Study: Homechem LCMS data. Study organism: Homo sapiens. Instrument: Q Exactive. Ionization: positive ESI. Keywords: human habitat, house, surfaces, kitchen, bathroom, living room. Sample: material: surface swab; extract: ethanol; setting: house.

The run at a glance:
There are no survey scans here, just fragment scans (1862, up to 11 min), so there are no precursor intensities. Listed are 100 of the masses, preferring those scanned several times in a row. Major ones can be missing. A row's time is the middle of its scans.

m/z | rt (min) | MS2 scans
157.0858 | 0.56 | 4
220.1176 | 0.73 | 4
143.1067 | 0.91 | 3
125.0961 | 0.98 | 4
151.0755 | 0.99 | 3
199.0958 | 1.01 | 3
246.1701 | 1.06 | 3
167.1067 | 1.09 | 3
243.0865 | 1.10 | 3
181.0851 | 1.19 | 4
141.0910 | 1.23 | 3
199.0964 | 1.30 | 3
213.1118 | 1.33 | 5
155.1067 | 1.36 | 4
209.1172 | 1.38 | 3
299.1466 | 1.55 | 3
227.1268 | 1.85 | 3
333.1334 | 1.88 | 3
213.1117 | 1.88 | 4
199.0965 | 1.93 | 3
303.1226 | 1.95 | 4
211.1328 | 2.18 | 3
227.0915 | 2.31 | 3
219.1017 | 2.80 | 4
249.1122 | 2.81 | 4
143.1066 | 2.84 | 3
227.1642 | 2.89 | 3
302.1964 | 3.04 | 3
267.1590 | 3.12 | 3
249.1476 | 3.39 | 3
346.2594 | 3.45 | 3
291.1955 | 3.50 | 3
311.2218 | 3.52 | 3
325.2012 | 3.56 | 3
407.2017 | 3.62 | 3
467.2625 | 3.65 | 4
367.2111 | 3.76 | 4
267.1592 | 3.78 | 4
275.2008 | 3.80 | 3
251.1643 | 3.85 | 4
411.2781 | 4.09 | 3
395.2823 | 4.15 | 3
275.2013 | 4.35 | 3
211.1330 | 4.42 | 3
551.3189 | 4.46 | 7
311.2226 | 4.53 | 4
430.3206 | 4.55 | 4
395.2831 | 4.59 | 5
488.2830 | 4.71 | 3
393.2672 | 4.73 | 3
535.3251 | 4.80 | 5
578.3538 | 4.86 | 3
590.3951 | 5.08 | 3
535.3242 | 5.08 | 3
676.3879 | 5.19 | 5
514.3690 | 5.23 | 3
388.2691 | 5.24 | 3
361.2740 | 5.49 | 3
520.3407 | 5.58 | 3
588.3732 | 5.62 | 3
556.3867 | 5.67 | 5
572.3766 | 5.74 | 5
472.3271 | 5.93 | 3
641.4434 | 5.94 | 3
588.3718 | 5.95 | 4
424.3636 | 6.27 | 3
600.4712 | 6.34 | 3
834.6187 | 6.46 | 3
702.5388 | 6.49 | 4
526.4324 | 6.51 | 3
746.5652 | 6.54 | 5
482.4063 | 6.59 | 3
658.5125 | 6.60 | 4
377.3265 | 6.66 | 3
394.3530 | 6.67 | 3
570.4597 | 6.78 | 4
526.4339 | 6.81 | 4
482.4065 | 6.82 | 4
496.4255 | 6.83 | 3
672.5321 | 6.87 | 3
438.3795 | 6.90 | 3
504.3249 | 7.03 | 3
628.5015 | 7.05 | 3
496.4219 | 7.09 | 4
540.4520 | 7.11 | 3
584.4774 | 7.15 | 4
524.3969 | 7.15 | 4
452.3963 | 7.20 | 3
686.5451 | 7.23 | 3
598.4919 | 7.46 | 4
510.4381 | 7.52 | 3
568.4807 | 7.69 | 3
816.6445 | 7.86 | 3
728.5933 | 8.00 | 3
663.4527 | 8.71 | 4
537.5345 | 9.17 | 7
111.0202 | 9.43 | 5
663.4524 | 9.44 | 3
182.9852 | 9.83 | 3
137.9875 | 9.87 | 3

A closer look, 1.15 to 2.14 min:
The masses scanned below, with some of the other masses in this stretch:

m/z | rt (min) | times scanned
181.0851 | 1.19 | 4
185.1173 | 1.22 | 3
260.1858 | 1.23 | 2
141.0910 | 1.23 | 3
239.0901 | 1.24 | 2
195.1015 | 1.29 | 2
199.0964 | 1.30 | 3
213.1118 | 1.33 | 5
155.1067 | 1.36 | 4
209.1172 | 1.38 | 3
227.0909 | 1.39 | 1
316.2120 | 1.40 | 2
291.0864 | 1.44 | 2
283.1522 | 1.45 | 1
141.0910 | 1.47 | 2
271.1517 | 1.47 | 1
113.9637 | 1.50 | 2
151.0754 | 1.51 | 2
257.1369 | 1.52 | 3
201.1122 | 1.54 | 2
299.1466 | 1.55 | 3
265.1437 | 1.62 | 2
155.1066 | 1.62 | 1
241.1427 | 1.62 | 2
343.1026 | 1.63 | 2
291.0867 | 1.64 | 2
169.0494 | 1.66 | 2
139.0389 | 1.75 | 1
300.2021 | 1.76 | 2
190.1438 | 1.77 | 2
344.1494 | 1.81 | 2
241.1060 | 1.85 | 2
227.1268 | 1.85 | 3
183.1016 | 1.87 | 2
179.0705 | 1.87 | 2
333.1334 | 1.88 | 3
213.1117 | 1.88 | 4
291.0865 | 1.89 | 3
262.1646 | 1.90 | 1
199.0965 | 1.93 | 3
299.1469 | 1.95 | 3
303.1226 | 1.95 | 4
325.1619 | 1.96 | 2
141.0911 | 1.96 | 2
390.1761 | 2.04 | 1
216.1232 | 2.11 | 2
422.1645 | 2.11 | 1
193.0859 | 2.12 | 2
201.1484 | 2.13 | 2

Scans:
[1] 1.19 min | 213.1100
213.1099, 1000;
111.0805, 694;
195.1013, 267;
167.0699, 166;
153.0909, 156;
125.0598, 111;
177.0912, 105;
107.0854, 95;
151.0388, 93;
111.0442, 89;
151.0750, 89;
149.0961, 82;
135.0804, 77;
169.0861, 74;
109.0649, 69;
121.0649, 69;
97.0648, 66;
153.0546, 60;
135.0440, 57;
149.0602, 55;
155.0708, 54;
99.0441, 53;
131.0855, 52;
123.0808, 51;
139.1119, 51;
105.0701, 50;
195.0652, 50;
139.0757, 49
C9H18NaO4+; most likely C9H18O4 as [M+Na]+. No structure assigned. A better scan would help confirm this.
Assigned peaks:
- m/z 213.1099 precursor
- m/z 153.0909 C9H13O2+
- m/z 139.1119 C9H15O+
- m/z 139.0757 C8H11O2+
- m/z 125.0598 C7H9O2+
- m/z 121.0649 C8H9O+
- m/z 111.0805 C7H11O+
- m/z 111.0442 C6H7O2+
- m/z 109.0649 C7H9O+
- m/z 107.0854 C8H11+
- m/z 105.0701 C8H9+
- m/z 99.0441 C5H7O2+
- m/z 97.0648 C6H9O+

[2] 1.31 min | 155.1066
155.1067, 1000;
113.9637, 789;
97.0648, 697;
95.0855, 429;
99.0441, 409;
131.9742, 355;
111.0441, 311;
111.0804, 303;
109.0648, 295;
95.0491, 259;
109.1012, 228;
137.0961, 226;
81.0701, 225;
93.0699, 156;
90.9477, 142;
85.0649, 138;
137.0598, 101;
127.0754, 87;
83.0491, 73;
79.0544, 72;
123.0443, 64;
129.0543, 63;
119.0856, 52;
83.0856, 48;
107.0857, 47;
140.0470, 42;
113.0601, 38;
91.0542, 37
C9H15O2+; most likely C9H14O2 as [M+H]+. No structure assigned.
Assigned peaks:
- m/z 155.1067 precursor
- m/z 137.0961 C9H13O+ (H2O lost)
- m/z 127.0754 C7H11O2+ (C2H4 lost)
- m/z 119.0856 C9H11+ (2 H2O lost)
- m/z 113.0601 C6H9O2+ (C3H6 lost)
- m/z 111.0804 C7H11O+ (C2H4O lost)
- m/z 111.0441 C6H7O2+ (C3H8 lost)
- m/z 109.1012 C8H13+ (CH2O2 lost)
- m/z 109.0648 C7H9O+ (C2H6O lost)
- m/z 107.0857 C8H11+ (CH4O2 lost)
- m/z 99.0441 C5H7O2+ (C4H8 lost)
- m/z 97.0648 C6H9O+ (C3H6O lost)
- m/z 95.0855 C7H11+ (C2H4O2 lost)
- m/z 95.0491 C6H7O+ (C3H8O lost)
- m/z 93.0699 C7H9+ (C2H6O2 lost)
- m/z 91.0542 C7H7+
- m/z 85.0649 C5H9O+ (C4H6O lost)
- m/z 83.0856 C6H11+ (C3H4O2 lost)
- m/z 83.0491 C5H7O+ (C4H8O lost)
- m/z 81.0701 C6H9+ (C3H6O2 lost)
- m/z 79.0544 C6H7+ (C3H8O2 lost)

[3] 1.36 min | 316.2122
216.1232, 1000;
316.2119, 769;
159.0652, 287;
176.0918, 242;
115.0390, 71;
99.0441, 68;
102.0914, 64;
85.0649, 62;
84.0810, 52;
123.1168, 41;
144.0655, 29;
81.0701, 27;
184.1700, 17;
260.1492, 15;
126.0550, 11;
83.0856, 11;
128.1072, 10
[M+H]+ of C16H29NO5; best candidate, uncertain: COC(=O)CCC(=O)OCCN1C(C)(C)CC(O)CC1(C)C.
Chance of each structure for C16H29NO5 [M+H]+:
- COC(=O)CCC(=O)OCCN1C(C)(C)CC(O)CC1(C)C 0.66
- C=C(CC(=O)OC)OOCCN1C(C)(C)CC(O)CC1(C)C 0.06
- COC(=O)CCC(=O)OCCN1C(C)(C)CCC(O)C1(C)C 0.03
- not listed 0.25
Assigned peaks:
- m/z 316.2119 precursor
- m/z 216.1232 C10H18NO4+ (C6H12O lost)
- m/z 176.0918 C7H14NO4+ (C9H16O lost)
- m/z 159.0652 C7H11O4+ (C9H19NO lost)
- m/z 123.1168 C9H15+ (C7H15NO5 lost)
- m/z 115.0390 C5H7O3+
- m/z 102.0914 C5H12NO+
- m/z 99.0441 C5H7O2+
- m/z 85.0649 C5H9O+
- m/z 84.0810 C5H10N+

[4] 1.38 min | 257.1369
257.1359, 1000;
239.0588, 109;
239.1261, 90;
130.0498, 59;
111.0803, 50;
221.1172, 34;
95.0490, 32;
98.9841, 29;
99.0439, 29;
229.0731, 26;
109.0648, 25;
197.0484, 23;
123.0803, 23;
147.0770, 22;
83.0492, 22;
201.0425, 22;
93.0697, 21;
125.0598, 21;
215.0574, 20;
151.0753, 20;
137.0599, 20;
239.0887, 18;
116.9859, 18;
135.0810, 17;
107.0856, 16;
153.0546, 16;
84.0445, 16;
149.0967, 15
Best ion formula, uncertain: C11H22NaO5+. A better scan would help confirm this.
Assigned peaks:
- m/z 257.1359 precursor
- m/z 239.1261 C11H20NaO4+ (H2O lost)
- m/z 151.0753 C9H11O2+
- m/z 149.0967 C10H13O+
- m/z 137.0599 C8H9O2+
- m/z 125.0598 C7H9O2+
- m/z 111.0803 C7H11O+
- m/z 109.0648 C7H9O+
- m/z 107.0856 C8H11+
- m/z 99.0439 C5H7O2+
- m/z 95.0490 C6H7O+
- m/z 93.0697 C7H9+
- m/z 83.0492 C5H7O+

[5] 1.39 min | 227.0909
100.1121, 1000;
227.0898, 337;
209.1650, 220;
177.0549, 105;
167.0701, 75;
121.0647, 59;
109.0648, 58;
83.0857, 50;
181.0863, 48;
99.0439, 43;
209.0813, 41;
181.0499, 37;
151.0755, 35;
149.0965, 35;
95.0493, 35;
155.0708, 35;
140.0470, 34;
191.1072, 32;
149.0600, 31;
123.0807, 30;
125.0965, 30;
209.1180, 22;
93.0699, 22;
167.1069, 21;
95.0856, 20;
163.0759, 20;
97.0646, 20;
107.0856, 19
Best ion formula, uncertain: C11H15O5+. A better scan would help confirm this. Much of the strong signal is not assigned to this ion.

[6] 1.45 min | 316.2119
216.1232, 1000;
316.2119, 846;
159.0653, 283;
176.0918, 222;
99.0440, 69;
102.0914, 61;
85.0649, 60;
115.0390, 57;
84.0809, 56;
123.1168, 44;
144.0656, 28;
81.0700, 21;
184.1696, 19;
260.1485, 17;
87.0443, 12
[M+H]+ of C16H29NO5; best candidate, uncertain: COC(=O)CCC(=O)OCCN1C(C)(C)CC(O)CC1(C)C.
Chance of each structure for C16H29NO5 [M+H]+:
- COC(=O)CCC(=O)OCCN1C(C)(C)CC(O)CC1(C)C 0.66
- C=C(CC(=O)OC)OOCCN1C(C)(C)CC(O)CC1(C)C 0.06
- COC(=O)CCC(=O)OCCN1C(C)(C)CCC(O)C1(C)C 0.03
- not listed 0.25
Assigned peaks:
- m/z 316.2119 precursor
- m/z 216.1232 C10H18NO4+ (C6H12O lost)
- m/z 176.0918 C7H14NO4+ (C9H16O lost)
- m/z 159.0653 C7H11O4+ (C9H19NO lost)
- m/z 123.1168 C9H15+ (C7H15NO5 lost)
- m/z 115.0390 C5H7O3+
- m/z 102.0914 C5H12NO+
- m/z 99.0440 C5H7O2+
- m/z 85.0649 C5H9O+
- m/z 84.0809 C5H10N+

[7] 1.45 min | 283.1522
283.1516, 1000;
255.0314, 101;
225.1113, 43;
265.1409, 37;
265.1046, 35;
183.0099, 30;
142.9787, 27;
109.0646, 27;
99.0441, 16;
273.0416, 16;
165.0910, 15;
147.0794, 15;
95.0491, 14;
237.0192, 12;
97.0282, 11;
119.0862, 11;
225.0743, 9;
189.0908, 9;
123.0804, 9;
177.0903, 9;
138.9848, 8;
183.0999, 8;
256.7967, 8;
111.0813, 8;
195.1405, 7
Best ion formula, uncertain: C13H24NaO5+. A better scan would help confirm this.

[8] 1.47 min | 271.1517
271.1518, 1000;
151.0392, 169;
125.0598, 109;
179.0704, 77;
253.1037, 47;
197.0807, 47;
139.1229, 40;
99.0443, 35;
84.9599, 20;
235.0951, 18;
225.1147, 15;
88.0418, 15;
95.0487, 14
Small ions: 139.1229 C8H15N2+.

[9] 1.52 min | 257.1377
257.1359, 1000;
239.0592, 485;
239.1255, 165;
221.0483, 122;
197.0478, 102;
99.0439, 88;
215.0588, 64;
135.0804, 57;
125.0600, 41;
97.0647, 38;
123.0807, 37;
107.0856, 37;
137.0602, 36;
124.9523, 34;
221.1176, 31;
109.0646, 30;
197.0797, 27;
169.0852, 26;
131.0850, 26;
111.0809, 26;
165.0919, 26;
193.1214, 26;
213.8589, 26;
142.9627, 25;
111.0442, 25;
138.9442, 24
Small ions: 137.0602 C8H9O2+, 125.0600 C7H9O2+, 111.0809 C7H11O+, 111.0442 C6H7O2+, 109.0646 C7H9O+, 107.0856 C8H11+, 99.0439 C5H7O2+, 97.0647 C6H9O+.

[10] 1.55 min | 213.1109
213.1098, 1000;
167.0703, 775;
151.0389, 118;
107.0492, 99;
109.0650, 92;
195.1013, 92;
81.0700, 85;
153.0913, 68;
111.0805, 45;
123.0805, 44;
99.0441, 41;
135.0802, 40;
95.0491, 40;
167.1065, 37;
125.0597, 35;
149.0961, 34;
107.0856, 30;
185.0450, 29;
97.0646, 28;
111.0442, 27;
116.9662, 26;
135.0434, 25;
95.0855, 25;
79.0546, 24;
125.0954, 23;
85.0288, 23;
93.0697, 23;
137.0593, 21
Mass differences fit H2O to 195.1013. Small ions: 153.0913 C9H13O2+, 111.0805 C7H11O+, 109.0650 C7H9O+, 107.0492 C7H7O+, 99.0441 C5H7O2+, 95.0491 C6H7O+, 81.0700 C6H9+.

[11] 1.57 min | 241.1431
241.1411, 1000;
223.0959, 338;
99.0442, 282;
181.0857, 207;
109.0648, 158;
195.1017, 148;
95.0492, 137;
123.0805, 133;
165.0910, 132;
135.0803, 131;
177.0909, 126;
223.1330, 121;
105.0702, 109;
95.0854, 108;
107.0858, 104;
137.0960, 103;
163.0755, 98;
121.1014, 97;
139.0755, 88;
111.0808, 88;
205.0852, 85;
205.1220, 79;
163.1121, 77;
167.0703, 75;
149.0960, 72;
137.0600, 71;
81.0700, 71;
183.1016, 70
Mass differences fit H2O to 223.1330, 2 H2O to 205.1220, C2H6O to 195.1017, C6H10O4 to 95.0854. Small ions: 163.1121 C11H15O+, 149.0960 C10H13O+, 139.0755 C8H11O2+, 137.0960 C9H13O+, 137.0600 C8H9O2+, 111.0808 C7H11O+, 109.0648 C7H9O+, 107.0858 C8H11+, 105.0702 C8H9+, 99.0442 C5H7O2+, 95.0854 C7H11+, 95.0492 C6H7O+, 81.0700 C6H9+.

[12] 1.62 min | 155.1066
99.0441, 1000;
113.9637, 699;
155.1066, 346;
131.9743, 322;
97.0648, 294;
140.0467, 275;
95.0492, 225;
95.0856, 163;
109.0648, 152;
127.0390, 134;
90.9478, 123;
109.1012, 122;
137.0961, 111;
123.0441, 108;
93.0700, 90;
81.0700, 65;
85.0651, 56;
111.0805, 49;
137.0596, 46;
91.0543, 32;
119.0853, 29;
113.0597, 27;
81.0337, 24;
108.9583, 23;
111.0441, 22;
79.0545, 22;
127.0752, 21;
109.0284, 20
C9H15O2+; most likely C9H14O2 as [M+H]+. No structure assigned.
Assigned peaks:
- m/z 155.1066 precursor
- m/z 137.0961 C9H13O+ (H2O lost)
- m/z 111.0805 C7H11O+ (C2H4O lost)
- m/z 109.1012 C8H13+ (CH2O2 lost)
- m/z 109.0648 C7H9O+ (C2H6O lost)
- m/z 99.0441 C5H7O2+ (C4H8 lost)
- m/z 97.0648 C6H9O+ (C3H6O lost)
- m/z 95.0856 C7H11+ (C2H4O2 lost)
- m/z 95.0492 C6H7O+ (C3H8O lost)
- m/z 93.0700 C7H9+ (C2H6O2 lost)
- m/z 85.0651 C5H9O+ (C4H6O lost)
- m/z 81.0700 C6H9+ (C3H6O2 lost)

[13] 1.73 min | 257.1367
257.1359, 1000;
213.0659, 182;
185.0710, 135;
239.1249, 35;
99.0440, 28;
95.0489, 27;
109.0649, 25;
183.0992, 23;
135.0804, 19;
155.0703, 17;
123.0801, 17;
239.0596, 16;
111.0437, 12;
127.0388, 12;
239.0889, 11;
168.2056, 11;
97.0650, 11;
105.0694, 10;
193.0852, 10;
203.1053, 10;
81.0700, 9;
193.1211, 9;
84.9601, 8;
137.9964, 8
Best ion formula, uncertain: C11H22NaO5+. A better scan would help confirm this.

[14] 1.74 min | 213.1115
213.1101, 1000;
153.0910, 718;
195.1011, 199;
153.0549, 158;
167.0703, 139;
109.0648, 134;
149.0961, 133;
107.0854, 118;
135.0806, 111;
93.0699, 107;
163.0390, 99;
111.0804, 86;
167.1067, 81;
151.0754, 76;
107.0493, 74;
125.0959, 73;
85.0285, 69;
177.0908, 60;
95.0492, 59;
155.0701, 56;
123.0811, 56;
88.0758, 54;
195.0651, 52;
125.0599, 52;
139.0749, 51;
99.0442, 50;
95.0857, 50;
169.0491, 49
Mass differences fit H2O to 195.1011, C2H6O to 167.0703, C2H4O2 to 153.0910, CH2O2 + H2O to 149.0961. Formula candidates: C11H17O4+ 0.89. Under C11H17O4+: peaks explained: 195.1011 C11H15O3+, 177.0908 C11H13O2+, 169.0491 C8H9O4+, 167.1067 C10H15O2+, 167.0703 C9H11O3+, 155.0701 C8H11O3+, 153.0910 C9H13O2+, 153.0549 C8H9O3+, 151.0754 C9H11O2+, 149.0961 C10H13O+, 139.0749 C8H11O2+, 125.0599 C7H9O2+, 111.0804 C7H11O+, 109.0648 C7H9O+, 107.0854 C8H11+, 107.0493 C7H7O+, 99.0442 C5H7O2+, 95.0857 C7H11+, 95.0492 C6H7O+, 93.0699 C7H9+, 85.0285 C4H5O2+.

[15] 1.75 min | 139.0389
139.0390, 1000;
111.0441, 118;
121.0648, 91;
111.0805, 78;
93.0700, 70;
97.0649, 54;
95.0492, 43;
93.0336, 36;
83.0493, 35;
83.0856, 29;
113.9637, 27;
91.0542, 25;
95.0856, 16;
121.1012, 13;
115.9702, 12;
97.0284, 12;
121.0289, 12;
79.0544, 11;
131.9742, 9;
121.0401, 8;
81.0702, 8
Composition C7H7O3+; not identified further.

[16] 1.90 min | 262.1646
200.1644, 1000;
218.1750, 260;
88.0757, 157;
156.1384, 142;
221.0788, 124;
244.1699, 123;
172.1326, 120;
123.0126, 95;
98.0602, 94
Composition C12H24NO5+; not identified further. A better scan would help confirm this.
Assigned peaks:
- m/z 218.1750 C11H24NO3+ (CO2 lost)
- m/z 200.1644 C11H22NO2+ (CH2O3 lost)
- m/z 172.1326 C9H18NO2+ (C3H6O3 lost)
- m/z 156.1384 C9H18NO+ (C3H6O4 lost)
- m/z 98.0602 C5H8NO+ (C7H16O4 lost)
- m/z 88.0757 C4H10NO+ (C8H14O4 lost)

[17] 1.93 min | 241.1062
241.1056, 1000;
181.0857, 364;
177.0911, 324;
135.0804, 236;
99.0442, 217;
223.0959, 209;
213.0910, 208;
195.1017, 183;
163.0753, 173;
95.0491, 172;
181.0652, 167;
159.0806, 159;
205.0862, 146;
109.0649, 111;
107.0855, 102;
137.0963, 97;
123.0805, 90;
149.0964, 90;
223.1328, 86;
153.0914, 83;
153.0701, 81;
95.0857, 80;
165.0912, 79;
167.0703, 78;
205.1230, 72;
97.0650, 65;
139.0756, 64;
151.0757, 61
Mass differences fit H2O to 223.0959, CH2O2 to 195.1017, C2H4O2 to 181.0857, CH2O2 + H2O to 177.0911. Formula candidates: C12H17O5+ 0.88. Top candidate: [M+H]+ of C12H16O5. Under C12H17O5+: assigned ions: 223.0959 C12H15O4+, 205.0862 C12H13O3+, 195.1017 C11H15O3+, 181.0857 C10H13O3+, 177.0911 C11H13O2+, 167.0703 C9H11O3+, 165.0912 C10H13O2+, 163.0753 C10H11O2+, 159.0806 C11H11O+, 153.0914 C9H13O2+, 151.0757 C9H11O2+, 149.0964 C10H13O+, 139.0756 C8H11O2+, 137.0963 C9H13O+, 109.0649 C7H9O+, 107.0855 C8H11+, 99.0442 C5H7O2+, 97.0650 C6H9O+, 95.0857 C7H11+, 95.0491 C6H7O+. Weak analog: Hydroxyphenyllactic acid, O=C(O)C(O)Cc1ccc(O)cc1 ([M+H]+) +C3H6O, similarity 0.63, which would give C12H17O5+.

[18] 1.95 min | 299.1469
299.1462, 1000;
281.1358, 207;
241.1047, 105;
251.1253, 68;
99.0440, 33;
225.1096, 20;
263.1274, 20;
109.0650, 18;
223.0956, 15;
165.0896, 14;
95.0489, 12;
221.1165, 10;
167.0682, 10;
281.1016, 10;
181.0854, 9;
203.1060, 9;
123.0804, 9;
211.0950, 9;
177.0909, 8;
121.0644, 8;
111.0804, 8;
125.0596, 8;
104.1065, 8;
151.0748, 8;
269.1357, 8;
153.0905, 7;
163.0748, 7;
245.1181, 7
C13H24NaO6+; most likely C13H24O6 as [M+Na]+. No structure assigned.
Assigned peaks:
- m/z 299.1462 precursor
- m/z 281.1358 C13H22NaO5+ (H2O lost)
- m/z 251.1253 C12H20NaO4+ (CH4O2 lost)
- m/z 241.1047 C10H18NaO5+ (C3H6O lost)
- m/z 225.1096 C10H18NaO4+ (C3H6O2 lost)
- m/z 221.1165 C13H17O3+
- m/z 211.0950 C9H16NaO4+ (C4H8O2 lost)
- m/z 203.1060 C13H15O2+
- m/z 181.0854 C10H13O3+
- m/z 177.0909 C11H13O2+
- m/z 167.0682 C7H12NaO3+ (C6H12O3 lost)
- m/z 165.0896 C8H14NaO2+ (C5H10O4 lost)
- m/z 121.0644 C8H9O+
- m/z 111.0804 C7H11O+ (C6H13NaO5 lost)
- m/z 109.0650 C7H9O+
- m/z 99.0440 C5H7O2+
- m/z 95.0489 C6H7O+

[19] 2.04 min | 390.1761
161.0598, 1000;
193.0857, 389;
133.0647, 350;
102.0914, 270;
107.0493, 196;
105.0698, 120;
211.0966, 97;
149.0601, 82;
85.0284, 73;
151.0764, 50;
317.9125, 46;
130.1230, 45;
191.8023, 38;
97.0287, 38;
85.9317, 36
Composition C17H28NO9+; not identified further.
Assigned peaks:
- m/z 211.0966 C11H15O4+ (C6H13NO5 lost)
- m/z 193.0857 C11H13O3+ (C6H15NO6 lost)
- m/z 161.0598 C10H9O2+
- m/z 149.0601 C9H9O2+
- m/z 133.0647 C9H9O+
- m/z 107.0493 C7H7O+
- m/z 105.0698 C8H9+
- m/z 85.0284 C4H5O2+

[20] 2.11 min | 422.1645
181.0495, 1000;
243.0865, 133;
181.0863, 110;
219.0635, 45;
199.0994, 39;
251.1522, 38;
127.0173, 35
Best ion formula, uncertain: C17H28NO11+. Another ion of the same compound would help confirm this.
Assigned peaks:
- m/z 243.0865 C11H15O6+ (C6H13NO5 lost)
- m/z 181.0863 C10H13O3+
- m/z 181.0495 C9H9O4+

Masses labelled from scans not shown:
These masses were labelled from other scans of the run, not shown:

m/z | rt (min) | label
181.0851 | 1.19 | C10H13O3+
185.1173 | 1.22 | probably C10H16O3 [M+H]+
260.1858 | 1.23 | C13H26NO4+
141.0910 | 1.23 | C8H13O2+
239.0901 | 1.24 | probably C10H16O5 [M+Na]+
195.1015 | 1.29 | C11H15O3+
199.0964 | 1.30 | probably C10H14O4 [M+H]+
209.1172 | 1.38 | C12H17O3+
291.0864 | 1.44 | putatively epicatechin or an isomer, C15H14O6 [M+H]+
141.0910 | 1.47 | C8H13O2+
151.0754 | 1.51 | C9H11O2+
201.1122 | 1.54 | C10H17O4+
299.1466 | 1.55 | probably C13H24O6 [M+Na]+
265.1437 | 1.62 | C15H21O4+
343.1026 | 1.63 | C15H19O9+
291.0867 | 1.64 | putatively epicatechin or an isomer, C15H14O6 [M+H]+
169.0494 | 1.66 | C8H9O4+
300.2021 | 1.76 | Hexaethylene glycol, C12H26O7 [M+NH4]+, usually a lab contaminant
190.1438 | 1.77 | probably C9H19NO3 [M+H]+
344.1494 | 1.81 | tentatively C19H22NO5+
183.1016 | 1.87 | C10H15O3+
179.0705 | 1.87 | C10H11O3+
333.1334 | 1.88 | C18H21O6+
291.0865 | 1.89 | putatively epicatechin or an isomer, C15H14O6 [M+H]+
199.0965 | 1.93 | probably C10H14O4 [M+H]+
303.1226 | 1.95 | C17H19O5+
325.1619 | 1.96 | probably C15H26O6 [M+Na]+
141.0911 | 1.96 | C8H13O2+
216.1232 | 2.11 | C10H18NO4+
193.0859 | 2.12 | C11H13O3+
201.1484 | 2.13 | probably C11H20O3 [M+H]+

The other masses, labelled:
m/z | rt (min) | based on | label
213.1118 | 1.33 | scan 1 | probably C9H18O4 [M+Na]+
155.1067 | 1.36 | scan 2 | probably C9H14O2 [M+H]+
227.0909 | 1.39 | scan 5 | tentatively C11H15O5+ (the spectrum may be mixed)
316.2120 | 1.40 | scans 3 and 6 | tentatively COC(=O)CCC(=O)OCCN1C(C)(C)CC(O)CC1(C)C, C16H29NO5 [M+H]+, usually a lab contaminant
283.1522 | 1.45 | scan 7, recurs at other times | tentatively C13H24NaO5+ (perhaps background, or a peak's tail)
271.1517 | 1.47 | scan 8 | unknown
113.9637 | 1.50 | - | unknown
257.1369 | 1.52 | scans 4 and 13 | tentatively C11H22NaO5+
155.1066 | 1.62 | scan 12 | probably C9H14O2 [M+H]+
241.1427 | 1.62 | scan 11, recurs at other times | unknown (perhaps background, or a peak's tail)
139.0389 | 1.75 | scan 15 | probably C7H7O3+
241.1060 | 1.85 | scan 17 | unknown
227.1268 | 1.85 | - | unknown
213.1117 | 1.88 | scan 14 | unknown
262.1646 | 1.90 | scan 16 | probably C12H24NO5+
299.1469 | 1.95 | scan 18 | probably C13H24O6 [M+Na]+
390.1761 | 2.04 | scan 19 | C17H28NO9+
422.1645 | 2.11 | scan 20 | tentatively C17H28NO11+